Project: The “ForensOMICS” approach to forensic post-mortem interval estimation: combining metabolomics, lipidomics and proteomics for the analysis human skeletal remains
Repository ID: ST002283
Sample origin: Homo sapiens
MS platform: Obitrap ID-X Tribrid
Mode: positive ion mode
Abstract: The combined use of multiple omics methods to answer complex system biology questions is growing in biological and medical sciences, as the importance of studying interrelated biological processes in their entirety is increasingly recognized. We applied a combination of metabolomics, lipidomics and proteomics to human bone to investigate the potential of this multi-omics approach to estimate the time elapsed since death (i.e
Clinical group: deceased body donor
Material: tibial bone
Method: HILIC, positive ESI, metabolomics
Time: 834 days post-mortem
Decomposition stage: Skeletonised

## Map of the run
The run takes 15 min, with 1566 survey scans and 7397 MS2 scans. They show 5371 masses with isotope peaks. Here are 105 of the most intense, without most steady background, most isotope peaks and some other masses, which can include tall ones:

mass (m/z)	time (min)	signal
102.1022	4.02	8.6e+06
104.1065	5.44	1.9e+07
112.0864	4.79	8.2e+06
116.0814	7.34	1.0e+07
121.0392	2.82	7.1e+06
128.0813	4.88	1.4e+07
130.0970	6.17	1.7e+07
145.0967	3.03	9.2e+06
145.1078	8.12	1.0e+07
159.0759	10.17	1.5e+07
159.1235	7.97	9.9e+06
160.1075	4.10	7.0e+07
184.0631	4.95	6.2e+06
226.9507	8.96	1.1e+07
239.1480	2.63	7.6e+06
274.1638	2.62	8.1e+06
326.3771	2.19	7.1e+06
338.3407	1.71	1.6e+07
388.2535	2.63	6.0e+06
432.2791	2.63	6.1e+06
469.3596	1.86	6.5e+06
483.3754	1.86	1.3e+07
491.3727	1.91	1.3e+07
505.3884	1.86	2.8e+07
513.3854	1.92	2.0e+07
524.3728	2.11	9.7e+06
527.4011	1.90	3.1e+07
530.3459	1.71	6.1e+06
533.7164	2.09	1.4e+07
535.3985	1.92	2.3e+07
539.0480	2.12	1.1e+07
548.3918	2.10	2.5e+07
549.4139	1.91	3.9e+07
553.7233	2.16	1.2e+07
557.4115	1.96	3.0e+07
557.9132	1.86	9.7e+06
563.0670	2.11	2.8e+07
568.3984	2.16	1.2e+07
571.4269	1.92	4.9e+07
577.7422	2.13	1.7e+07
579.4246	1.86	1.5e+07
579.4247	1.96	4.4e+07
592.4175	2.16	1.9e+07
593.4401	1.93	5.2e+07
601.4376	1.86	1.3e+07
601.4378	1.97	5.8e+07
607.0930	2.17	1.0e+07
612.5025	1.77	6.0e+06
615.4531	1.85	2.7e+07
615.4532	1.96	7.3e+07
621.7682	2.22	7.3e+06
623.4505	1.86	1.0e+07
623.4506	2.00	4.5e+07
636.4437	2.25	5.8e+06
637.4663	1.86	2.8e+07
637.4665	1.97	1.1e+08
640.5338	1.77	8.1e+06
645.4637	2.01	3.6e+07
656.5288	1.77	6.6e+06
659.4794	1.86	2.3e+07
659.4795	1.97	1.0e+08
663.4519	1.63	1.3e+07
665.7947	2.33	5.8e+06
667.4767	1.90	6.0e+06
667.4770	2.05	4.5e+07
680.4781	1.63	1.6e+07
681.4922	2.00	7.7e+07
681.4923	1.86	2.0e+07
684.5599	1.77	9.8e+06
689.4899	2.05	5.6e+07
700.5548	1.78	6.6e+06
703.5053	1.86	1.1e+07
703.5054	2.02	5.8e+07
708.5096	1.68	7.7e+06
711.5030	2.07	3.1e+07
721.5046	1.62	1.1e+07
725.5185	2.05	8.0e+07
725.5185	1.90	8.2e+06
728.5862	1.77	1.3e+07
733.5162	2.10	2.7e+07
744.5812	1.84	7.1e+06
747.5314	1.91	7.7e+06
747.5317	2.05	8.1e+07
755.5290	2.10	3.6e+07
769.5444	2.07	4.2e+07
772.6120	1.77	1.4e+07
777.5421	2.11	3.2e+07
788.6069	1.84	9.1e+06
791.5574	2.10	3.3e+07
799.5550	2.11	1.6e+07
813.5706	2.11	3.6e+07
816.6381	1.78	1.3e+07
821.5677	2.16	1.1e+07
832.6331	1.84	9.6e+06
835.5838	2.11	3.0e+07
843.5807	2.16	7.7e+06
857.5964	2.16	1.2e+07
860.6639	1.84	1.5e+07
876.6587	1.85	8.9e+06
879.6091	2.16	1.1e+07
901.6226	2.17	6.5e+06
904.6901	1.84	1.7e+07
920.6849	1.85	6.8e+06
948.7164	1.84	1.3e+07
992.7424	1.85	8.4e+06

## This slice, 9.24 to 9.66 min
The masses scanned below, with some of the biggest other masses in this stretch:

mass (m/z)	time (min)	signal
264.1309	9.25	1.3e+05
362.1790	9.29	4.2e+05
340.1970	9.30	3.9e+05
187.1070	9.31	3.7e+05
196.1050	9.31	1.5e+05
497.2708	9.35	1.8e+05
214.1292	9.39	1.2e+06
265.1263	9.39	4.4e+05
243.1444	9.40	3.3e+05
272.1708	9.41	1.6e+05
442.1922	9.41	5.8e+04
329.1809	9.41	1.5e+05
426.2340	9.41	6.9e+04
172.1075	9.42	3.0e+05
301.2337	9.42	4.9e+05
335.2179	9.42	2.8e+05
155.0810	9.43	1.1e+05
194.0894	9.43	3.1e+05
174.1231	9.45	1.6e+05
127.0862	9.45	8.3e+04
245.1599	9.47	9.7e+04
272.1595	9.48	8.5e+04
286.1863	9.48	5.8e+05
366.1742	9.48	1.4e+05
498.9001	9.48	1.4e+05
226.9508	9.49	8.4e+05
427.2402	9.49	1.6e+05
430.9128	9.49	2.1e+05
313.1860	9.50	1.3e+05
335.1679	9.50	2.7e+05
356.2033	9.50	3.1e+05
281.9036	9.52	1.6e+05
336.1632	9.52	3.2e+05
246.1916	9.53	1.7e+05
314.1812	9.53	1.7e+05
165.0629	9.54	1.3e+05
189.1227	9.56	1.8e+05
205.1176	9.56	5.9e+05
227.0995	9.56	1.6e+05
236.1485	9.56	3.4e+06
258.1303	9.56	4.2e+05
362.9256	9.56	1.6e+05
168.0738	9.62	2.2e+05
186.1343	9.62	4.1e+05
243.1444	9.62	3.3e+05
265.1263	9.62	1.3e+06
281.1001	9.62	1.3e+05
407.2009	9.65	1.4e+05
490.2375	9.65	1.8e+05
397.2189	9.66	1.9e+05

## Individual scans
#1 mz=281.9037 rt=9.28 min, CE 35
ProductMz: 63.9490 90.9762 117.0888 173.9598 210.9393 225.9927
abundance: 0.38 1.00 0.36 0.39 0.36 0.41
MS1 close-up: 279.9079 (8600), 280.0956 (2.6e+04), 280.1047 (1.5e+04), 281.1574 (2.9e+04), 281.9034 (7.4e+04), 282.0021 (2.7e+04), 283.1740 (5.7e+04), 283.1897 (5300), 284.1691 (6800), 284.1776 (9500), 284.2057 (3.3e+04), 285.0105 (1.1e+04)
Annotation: Likely inorganic or metal-containing ion.

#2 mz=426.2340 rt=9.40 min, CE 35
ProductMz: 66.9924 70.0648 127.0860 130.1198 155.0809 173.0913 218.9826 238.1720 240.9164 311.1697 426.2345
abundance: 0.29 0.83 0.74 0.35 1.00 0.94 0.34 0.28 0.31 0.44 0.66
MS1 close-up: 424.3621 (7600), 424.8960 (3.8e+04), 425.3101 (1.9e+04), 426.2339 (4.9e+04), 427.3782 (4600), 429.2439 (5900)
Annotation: Tentatively CC(C)C(NC(=O)C1CCCN1C(=O)CN)C(=O)NCC(=O)N1CCCC1C(=O)O or a related isomer (C19H31N5O6, [M+H]+).
Peak formulas, by exact mass: 70.0648 C4H8N+ | 127.0860 C6H11N2O+ | 155.0809 C7H11N2O2+ | 173.0913 C7H13N2O3+ | 311.1697 C14H23N4O4+ (loss of C5H9NO2) | 426.2345 precursor

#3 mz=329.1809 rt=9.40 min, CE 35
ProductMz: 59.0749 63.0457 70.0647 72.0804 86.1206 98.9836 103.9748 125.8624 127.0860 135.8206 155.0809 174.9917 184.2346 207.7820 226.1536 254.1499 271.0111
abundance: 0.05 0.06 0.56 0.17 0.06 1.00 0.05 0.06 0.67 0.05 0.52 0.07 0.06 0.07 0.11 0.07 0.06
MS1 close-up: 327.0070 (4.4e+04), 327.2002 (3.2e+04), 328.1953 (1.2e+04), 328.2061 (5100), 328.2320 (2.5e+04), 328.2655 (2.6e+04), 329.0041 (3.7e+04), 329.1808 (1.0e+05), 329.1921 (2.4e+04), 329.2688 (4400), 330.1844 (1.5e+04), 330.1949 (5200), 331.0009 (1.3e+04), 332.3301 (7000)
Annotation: Ion C14H25N4O5+, likely [M+H]+ of C14H24N4O5; structure open. Class: Polypeptides.
Peak formulas, by exact mass: 70.0647 C4H8N+ | 72.0804 C4H10N+ | 127.0860 C6H11N2O+ | 155.0809 C7H11N2O2+ (loss of C7H14N2O3) | 226.1536 C11H20N3O2+ (loss of C3H5NO3)
Ranked candidates for C14H24N4O5 [M+H]+: CC(C)C(NC(=O)C1CCCN1C(=O)CN)C(=O)NCC(=O)O (in silico) 0.19 | none of these 0.81

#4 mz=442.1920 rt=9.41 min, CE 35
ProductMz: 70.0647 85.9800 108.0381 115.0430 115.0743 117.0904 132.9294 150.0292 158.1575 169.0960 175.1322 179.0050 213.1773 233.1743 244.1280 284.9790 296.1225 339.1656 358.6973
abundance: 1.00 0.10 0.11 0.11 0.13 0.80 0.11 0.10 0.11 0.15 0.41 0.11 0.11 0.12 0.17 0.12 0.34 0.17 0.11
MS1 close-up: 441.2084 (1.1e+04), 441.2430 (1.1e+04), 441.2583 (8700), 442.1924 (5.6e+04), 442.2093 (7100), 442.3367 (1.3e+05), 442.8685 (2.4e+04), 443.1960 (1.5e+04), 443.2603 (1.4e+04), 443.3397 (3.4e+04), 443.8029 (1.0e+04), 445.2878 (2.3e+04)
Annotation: Ion C18H28N5O8+, likely [M+H]+ of C18H27N5O8; structure open. The spectrum may be mixed.
Peak formulas, by exact mass: 70.0647 C4H8N+ | 115.0743 C6H11O2+ | 117.0904 C6H13O2+ | 150.0292 C6H4N3O2+ | 169.0960 C8H13N2O2+ | 175.1322 C9H19O3+ | 244.1280 C10H18N3O4+ (loss of C8H10N2O4) | 296.1225 C13H18N3O5+ (loss of C5H10N2O3)
Ranked candidates for C18H27N5O8 [M+H]+: NC(=O)CCC(NC(=O)C1CCCN1C(=O)C(CO)NC(=O)C1CCC(=O)N1)C(=O)O (in silico) 0.13 | none of these 0.87

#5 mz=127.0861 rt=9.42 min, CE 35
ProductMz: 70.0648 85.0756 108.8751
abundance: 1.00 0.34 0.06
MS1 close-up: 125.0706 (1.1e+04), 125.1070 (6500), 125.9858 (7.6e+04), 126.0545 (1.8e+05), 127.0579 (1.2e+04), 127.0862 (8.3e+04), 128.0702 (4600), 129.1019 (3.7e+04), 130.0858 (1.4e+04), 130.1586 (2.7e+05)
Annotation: Ion C6H11N2O+, likely [M+H]+ of C6H10N2O; structure open.
Peak formulas, by exact mass: 70.0648 C4H8N+ (loss of C2H3NO) | 85.0756 C4H9N2+ (loss of C2H2O)

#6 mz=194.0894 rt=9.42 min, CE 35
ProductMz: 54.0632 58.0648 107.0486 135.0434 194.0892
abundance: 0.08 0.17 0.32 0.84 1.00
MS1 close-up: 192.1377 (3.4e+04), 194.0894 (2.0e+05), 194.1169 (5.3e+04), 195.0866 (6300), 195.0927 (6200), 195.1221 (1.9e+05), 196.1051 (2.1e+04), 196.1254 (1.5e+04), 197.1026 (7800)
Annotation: Tentative composition C7H13N3NaO2+.

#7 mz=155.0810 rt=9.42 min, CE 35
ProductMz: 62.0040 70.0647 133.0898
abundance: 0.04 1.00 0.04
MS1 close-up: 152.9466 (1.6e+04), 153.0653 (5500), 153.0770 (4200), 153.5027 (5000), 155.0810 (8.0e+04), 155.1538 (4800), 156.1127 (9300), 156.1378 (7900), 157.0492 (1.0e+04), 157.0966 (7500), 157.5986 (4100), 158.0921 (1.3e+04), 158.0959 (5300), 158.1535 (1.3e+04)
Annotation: Composition C7H11N2O2+; not identified further. May be an in-source fragment.
Peak formulas, by exact mass: 70.0647 C4H8N+ (loss of C3H3NO2)

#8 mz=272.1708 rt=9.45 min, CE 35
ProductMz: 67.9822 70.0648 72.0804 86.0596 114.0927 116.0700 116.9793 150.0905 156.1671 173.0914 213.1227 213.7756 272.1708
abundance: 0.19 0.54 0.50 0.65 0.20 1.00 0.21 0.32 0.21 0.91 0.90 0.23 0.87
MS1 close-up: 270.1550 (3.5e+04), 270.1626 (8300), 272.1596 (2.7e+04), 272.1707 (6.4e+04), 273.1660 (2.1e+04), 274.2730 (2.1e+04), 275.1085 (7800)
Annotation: Tentative composition C11H22N5O3+. Class: Carboxylic acids and derivatives.
Peak formulas, by exact mass: 70.0648 C4H8N+ | 72.0804 C4H10N+ | 86.0596 C4H8NO+ (loss of C7H14N4O2) | 116.0700 C5H10NO2+ (loss of C6H12N4O) | 150.0905 C9H12NO+ (loss of C2H10N4O2) | 173.0914 C7H13N2O3+ (loss of C4H9N3) | 213.1227 C10H17N2O3+ (loss of CH5N3) | 272.1708 precursor

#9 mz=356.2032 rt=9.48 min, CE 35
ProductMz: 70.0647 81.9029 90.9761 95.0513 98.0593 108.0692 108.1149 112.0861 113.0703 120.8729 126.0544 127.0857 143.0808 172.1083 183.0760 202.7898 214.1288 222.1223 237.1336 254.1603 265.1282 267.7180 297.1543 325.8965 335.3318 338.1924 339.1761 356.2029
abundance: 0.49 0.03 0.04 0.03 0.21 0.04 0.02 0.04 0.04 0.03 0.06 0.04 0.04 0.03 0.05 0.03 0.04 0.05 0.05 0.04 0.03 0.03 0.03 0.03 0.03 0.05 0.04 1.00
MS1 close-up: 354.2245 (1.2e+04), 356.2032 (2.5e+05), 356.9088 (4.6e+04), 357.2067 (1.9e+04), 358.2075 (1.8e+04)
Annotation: Tentative formulas, best first: C22H30NOS+ 0.23.

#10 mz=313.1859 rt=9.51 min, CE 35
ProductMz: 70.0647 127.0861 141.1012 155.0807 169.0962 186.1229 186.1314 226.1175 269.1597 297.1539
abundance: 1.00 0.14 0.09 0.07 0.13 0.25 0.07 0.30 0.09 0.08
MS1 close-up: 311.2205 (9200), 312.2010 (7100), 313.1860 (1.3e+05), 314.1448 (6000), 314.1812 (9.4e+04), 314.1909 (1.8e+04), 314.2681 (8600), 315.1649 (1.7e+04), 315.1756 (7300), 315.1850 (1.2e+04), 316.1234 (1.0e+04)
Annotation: Composition C14H25N4O4+; not identified further.
Peak formulas, by exact mass: 70.0647 C4H8N+ | 127.0861 C6H11N2O+ (loss of C8H14N2O3) | 141.1012 C7H13N2O+ (loss of C7H12N2O3) | 155.0807 C7H11N2O2+ (loss of C7H14N2O2) | 169.0962 C8H13N2O2+ (loss of C6H12N2O2) | 186.1229 C8H16N3O2+ (loss of C6H9NO2) | 226.1175 C10H16N3O3+ (loss of C4H9NO) | 269.1597 C12H21N4O3+ (loss of C2H4O) | 297.1539 C13H21N4O4+ (loss of CH4)

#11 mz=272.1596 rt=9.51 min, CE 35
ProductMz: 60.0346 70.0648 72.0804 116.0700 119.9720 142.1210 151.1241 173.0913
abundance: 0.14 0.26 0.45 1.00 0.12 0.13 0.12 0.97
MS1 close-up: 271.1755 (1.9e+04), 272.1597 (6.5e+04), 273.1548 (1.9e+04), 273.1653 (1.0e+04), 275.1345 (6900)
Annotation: Ion C12H22N3O4+, likely [M+H]+ of C12H21N3O4; structure open.
Peak formulas, by exact mass: 70.0648 C4H8N+ | 72.0804 C4H10N+ | 116.0700 C5H10NO2+ (loss of C7H12N2O2) | 142.1210 C8H16NO+ (loss of C4H6N2O3) | 173.0913 C7H13N2O3+ (loss of C5H9NO)
Ranked candidates for C12H21N3O4 [M+H]+: Val-Gly-Pro, CC(C)C(N)C(=O)NCC(=O)N1CCCC1C(=O)O 0.17 | Gly-Val-Pro, CC(C)C(NC(=O)CN)C(=O)N1CCCC1C(=O)O 0.07 | none of these 0.76

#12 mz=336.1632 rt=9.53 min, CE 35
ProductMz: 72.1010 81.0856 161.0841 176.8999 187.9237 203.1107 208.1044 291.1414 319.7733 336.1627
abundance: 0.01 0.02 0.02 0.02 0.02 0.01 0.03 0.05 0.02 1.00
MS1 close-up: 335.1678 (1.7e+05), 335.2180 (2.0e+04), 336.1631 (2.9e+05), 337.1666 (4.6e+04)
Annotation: Composition C13H23N5NaO4+; not identified further. Another ion of the same compound would help confirm this.

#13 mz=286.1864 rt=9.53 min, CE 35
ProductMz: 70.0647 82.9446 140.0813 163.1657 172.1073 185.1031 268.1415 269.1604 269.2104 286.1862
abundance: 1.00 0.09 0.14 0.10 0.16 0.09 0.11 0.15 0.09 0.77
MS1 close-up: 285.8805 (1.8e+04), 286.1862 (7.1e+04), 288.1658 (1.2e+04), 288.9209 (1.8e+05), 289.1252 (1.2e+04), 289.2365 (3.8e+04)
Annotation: Ion C12H24N5O3+, likely [M+H]+ of C12H23N5O3; structure open. Class: Carboxylic acids and derivatives.
Peak formulas, by exact mass: 70.0647 C4H8N+ | 140.0813 C6H10N3O+ (loss of C6H14N2O2) | 172.1073 C7H14N3O2+ (loss of C5H10N2O) | 185.1031 C7H13N4O2+ (loss of C5H11NO) | 286.1862 precursor

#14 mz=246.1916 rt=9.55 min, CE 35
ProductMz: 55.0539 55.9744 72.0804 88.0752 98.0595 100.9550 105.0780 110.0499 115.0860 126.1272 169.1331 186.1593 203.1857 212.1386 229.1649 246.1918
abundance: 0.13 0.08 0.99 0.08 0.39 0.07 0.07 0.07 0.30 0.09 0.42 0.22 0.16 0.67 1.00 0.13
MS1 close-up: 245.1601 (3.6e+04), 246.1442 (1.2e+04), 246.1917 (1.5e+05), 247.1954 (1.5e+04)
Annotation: Ion C10H24N5O2+, likely [M+H]+ of C10H23N5O2; structure open.
Peak formulas, by exact mass: 55.0539 C4H7+ (loss of C6H17N5O2) | 72.0804 C4H10N+ (loss of C6H14N4O2) | 88.0752 C4H10NO+ (loss of C6H14N4O) | 98.0595 C5H8NO+ (loss of C5H16N4O) | 115.0860 C5H11N2O+ (loss of C5H13N3O) | 126.1272 C8H16N+ (loss of C2H8N4O2) | 169.1331 C9H17N2O+ (loss of CH7N3O) | 186.1593 C9H20N3O+ (loss of CH4N2O) | 203.1857 C9H23N4O+ (loss of HNCO) | 229.1649 C10H21N4O2+ (loss of NH3) | 246.1918 precursor
Ranked candidates for C10H23N5O2 [M+H]+: 4-[4-(carbamoylamino)butylamino]butylurea, NC(=O)NCCCCNCCCCNC(N)=O 0.40 | NCCCCNC(=O)C(N)CCCNC(N)=O (in silico) 0.03 | none of these 0.57

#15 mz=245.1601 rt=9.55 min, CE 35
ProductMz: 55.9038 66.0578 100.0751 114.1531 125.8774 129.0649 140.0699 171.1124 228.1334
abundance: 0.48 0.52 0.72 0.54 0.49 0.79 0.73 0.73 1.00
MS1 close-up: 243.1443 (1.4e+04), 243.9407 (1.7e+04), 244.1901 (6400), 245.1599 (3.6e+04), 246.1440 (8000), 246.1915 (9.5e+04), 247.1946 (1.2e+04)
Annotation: Tentative composition C10H21N4O3+.
Peak formulas, by exact mass: 100.0751 C5H10NO+ (loss of C5H11N3O2) | 129.0649 C5H9N2O2+ (loss of C5H12N2O) | 140.0699 C7H10NO2+ (loss of C3H11N3O) | 171.1124 C8H15N2O2+ (loss of C2H6N2O) | 228.1334 C10H18N3O3+ (loss of NH3)

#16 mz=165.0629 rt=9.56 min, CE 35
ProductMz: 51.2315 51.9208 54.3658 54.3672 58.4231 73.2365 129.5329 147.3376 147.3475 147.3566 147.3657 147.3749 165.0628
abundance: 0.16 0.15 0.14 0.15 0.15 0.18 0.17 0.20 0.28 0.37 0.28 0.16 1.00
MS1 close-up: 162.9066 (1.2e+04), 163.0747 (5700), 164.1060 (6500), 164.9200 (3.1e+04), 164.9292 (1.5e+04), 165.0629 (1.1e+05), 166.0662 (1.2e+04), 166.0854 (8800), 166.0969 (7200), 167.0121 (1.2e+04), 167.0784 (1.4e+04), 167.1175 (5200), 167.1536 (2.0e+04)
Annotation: Tentative composition C6H10N2NaO2+. A better scan would help confirm this. Some main peaks are unassigned, so the spectrum may be mixed.

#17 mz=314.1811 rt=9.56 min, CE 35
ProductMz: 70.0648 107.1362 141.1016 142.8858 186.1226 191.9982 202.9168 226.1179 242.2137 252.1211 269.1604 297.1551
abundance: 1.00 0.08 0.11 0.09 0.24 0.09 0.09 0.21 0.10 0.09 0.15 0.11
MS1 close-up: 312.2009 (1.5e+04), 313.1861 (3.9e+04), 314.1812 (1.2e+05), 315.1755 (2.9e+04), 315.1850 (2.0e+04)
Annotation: Ion C13H24N5O4+, likely [M+H]+ of C13H23N5O4; structure open. Class: Polypeptides.
Peak formulas, by exact mass: 70.0648 C4H8N+ | 141.1016 C7H13N2O+ (loss of C6H11N3O3) | 186.1226 C8H16N3O2+ (loss of C5H8N2O2) | 226.1179 C10H16N3O3+ (loss of C3H8N2O) | 297.1551 C13H21N4O4+ (loss of NH3)
Ranked candidates for C13H23N5O4 [M+H]+: CC(N)C(=O)NCC(=O)N1CCCC1C(=O)NC(C)C(N)=O (in silico) 0.08 | CC(NC(=O)C1CCCN1C(=O)C(C)NC(=O)CN)C(N)=O (in silico) 0.07 | none of these 0.85

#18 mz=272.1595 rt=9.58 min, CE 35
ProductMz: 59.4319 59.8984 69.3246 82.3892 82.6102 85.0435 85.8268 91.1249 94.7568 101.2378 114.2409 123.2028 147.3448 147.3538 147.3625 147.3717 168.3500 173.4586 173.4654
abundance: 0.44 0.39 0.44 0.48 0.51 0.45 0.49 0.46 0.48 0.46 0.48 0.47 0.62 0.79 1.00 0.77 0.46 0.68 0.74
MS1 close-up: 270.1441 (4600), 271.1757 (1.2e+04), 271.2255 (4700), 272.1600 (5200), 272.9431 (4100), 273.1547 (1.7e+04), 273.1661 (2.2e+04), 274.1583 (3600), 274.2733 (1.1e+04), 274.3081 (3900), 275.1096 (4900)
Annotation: Tentative composition C12H22N3O4+. A better scan would help confirm this. Some main peaks are unassigned, so the spectrum may be mixed.

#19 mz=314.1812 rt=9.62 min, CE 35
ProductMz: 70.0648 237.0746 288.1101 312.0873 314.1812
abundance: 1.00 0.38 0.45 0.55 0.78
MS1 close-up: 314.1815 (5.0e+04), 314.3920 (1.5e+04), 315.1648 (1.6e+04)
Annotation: Composition C13H24N5O4+; not identified further. A better scan would help confirm this.

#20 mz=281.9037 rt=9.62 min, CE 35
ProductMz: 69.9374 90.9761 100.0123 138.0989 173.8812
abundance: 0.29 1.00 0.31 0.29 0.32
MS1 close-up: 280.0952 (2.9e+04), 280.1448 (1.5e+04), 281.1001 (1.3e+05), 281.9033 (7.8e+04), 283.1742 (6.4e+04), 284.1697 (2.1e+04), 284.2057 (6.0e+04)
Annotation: Likely inorganic or metal-containing ion.

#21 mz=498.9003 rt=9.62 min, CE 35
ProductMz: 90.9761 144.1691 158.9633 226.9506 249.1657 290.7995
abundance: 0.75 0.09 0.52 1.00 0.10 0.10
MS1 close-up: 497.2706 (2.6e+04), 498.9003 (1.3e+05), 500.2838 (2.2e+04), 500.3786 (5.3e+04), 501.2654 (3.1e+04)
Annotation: Likely salt cluster ion.

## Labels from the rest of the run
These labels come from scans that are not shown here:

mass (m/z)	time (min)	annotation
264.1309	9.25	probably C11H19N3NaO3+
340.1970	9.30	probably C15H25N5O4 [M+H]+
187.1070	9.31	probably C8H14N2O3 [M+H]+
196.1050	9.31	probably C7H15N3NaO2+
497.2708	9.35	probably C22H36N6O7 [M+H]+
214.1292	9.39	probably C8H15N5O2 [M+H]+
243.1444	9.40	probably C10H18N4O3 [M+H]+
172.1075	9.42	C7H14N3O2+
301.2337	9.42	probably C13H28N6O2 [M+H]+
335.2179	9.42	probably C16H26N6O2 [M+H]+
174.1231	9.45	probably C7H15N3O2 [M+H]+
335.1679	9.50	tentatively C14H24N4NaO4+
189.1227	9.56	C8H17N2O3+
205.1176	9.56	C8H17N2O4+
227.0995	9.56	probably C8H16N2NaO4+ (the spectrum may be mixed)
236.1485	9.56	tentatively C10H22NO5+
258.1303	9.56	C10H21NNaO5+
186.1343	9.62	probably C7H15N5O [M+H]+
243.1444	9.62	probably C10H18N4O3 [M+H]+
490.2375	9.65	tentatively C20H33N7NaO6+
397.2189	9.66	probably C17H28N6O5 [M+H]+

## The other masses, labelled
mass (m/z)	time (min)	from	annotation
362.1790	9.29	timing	probably [M+Na]+ of the molecule that gives 340.1970 (C15H25N5O4)
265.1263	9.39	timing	probably [M+Na]+ of the molecule that gives 243.1444 (C10H18N4O3)
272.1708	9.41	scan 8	tentatively C11H22N5O3+
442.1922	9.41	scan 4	probably C18H27N5O8 [M+H]+ (the spectrum may be mixed)
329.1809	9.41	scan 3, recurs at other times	probably C14H24N4O5 [M+H]+ (perhaps background, or a peak's tail)
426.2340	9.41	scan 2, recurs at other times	tentatively CC(C)C(NC(=O)C1CCCN1C(=O)CN)C(=O)NCC(=O)N1CCCC1C(=O)O or an isomer, C19H31N5O6 [M+H]+ (perhaps background, or a peak's tail)
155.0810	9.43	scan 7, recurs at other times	C7H11N2O2+ (perhaps background, or a peak's tail)
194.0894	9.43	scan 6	tentatively C7H13N3NaO2+
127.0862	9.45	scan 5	probably C6H10N2O [M+H]+
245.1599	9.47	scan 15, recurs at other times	tentatively C10H21N4O3+ (perhaps background, or a peak's tail)
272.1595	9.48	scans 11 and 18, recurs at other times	probably C12H21N3O4 [M+H]+ (perhaps background, or a peak's tail)
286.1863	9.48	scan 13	probably C12H23N5O3 [M+H]+
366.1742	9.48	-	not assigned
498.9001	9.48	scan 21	probably a salt cluster ion
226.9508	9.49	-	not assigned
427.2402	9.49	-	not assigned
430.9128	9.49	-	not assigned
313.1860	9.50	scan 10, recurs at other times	C14H25N4O4+ (perhaps background, or a peak's tail)
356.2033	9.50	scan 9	not assigned
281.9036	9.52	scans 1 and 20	probably an inorganic or metal-containing ion
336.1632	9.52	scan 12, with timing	probably [M+Na]+ of the molecule that gives 314.1812 (C13H23N5O4)
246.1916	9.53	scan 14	probably C10H23N5O2 [M+H]+
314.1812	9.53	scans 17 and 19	probably C13H23N5O4 [M+H]+
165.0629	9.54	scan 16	tentatively C6H10N2NaO2+ (the spectrum may be mixed)
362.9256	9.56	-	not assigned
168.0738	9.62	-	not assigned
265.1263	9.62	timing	probably [M+Na]+ of the molecule that gives 243.1444 (C10H18N4O3)
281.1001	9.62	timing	probably [M+K]+ of the molecule that gives 243.1444 (C10H18N4O3)
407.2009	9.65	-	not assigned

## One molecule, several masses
- At 9.30 min, 2 masses probably come from one molecule, C15H25N5O4: 340.1970 [M+H]+ and 362.1790 [M+Na]+.
- At 9.40 min, 2 masses probably come from one molecule, C10H18N4O3: 243.1444 [M+H]+ and 265.1263 [M+Na]+.
- At 9.53 min, 2 masses probably come from one molecule, C13H23N5O4: 314.1812 [M+H]+ and 336.1632 [M+Na]+.
- At 9.62 min, 3 masses probably come from one molecule, C10H18N4O3: 243.1444 [M+H]+, 265.1263 [M+Na]+ and 281.1001 [M+K]+.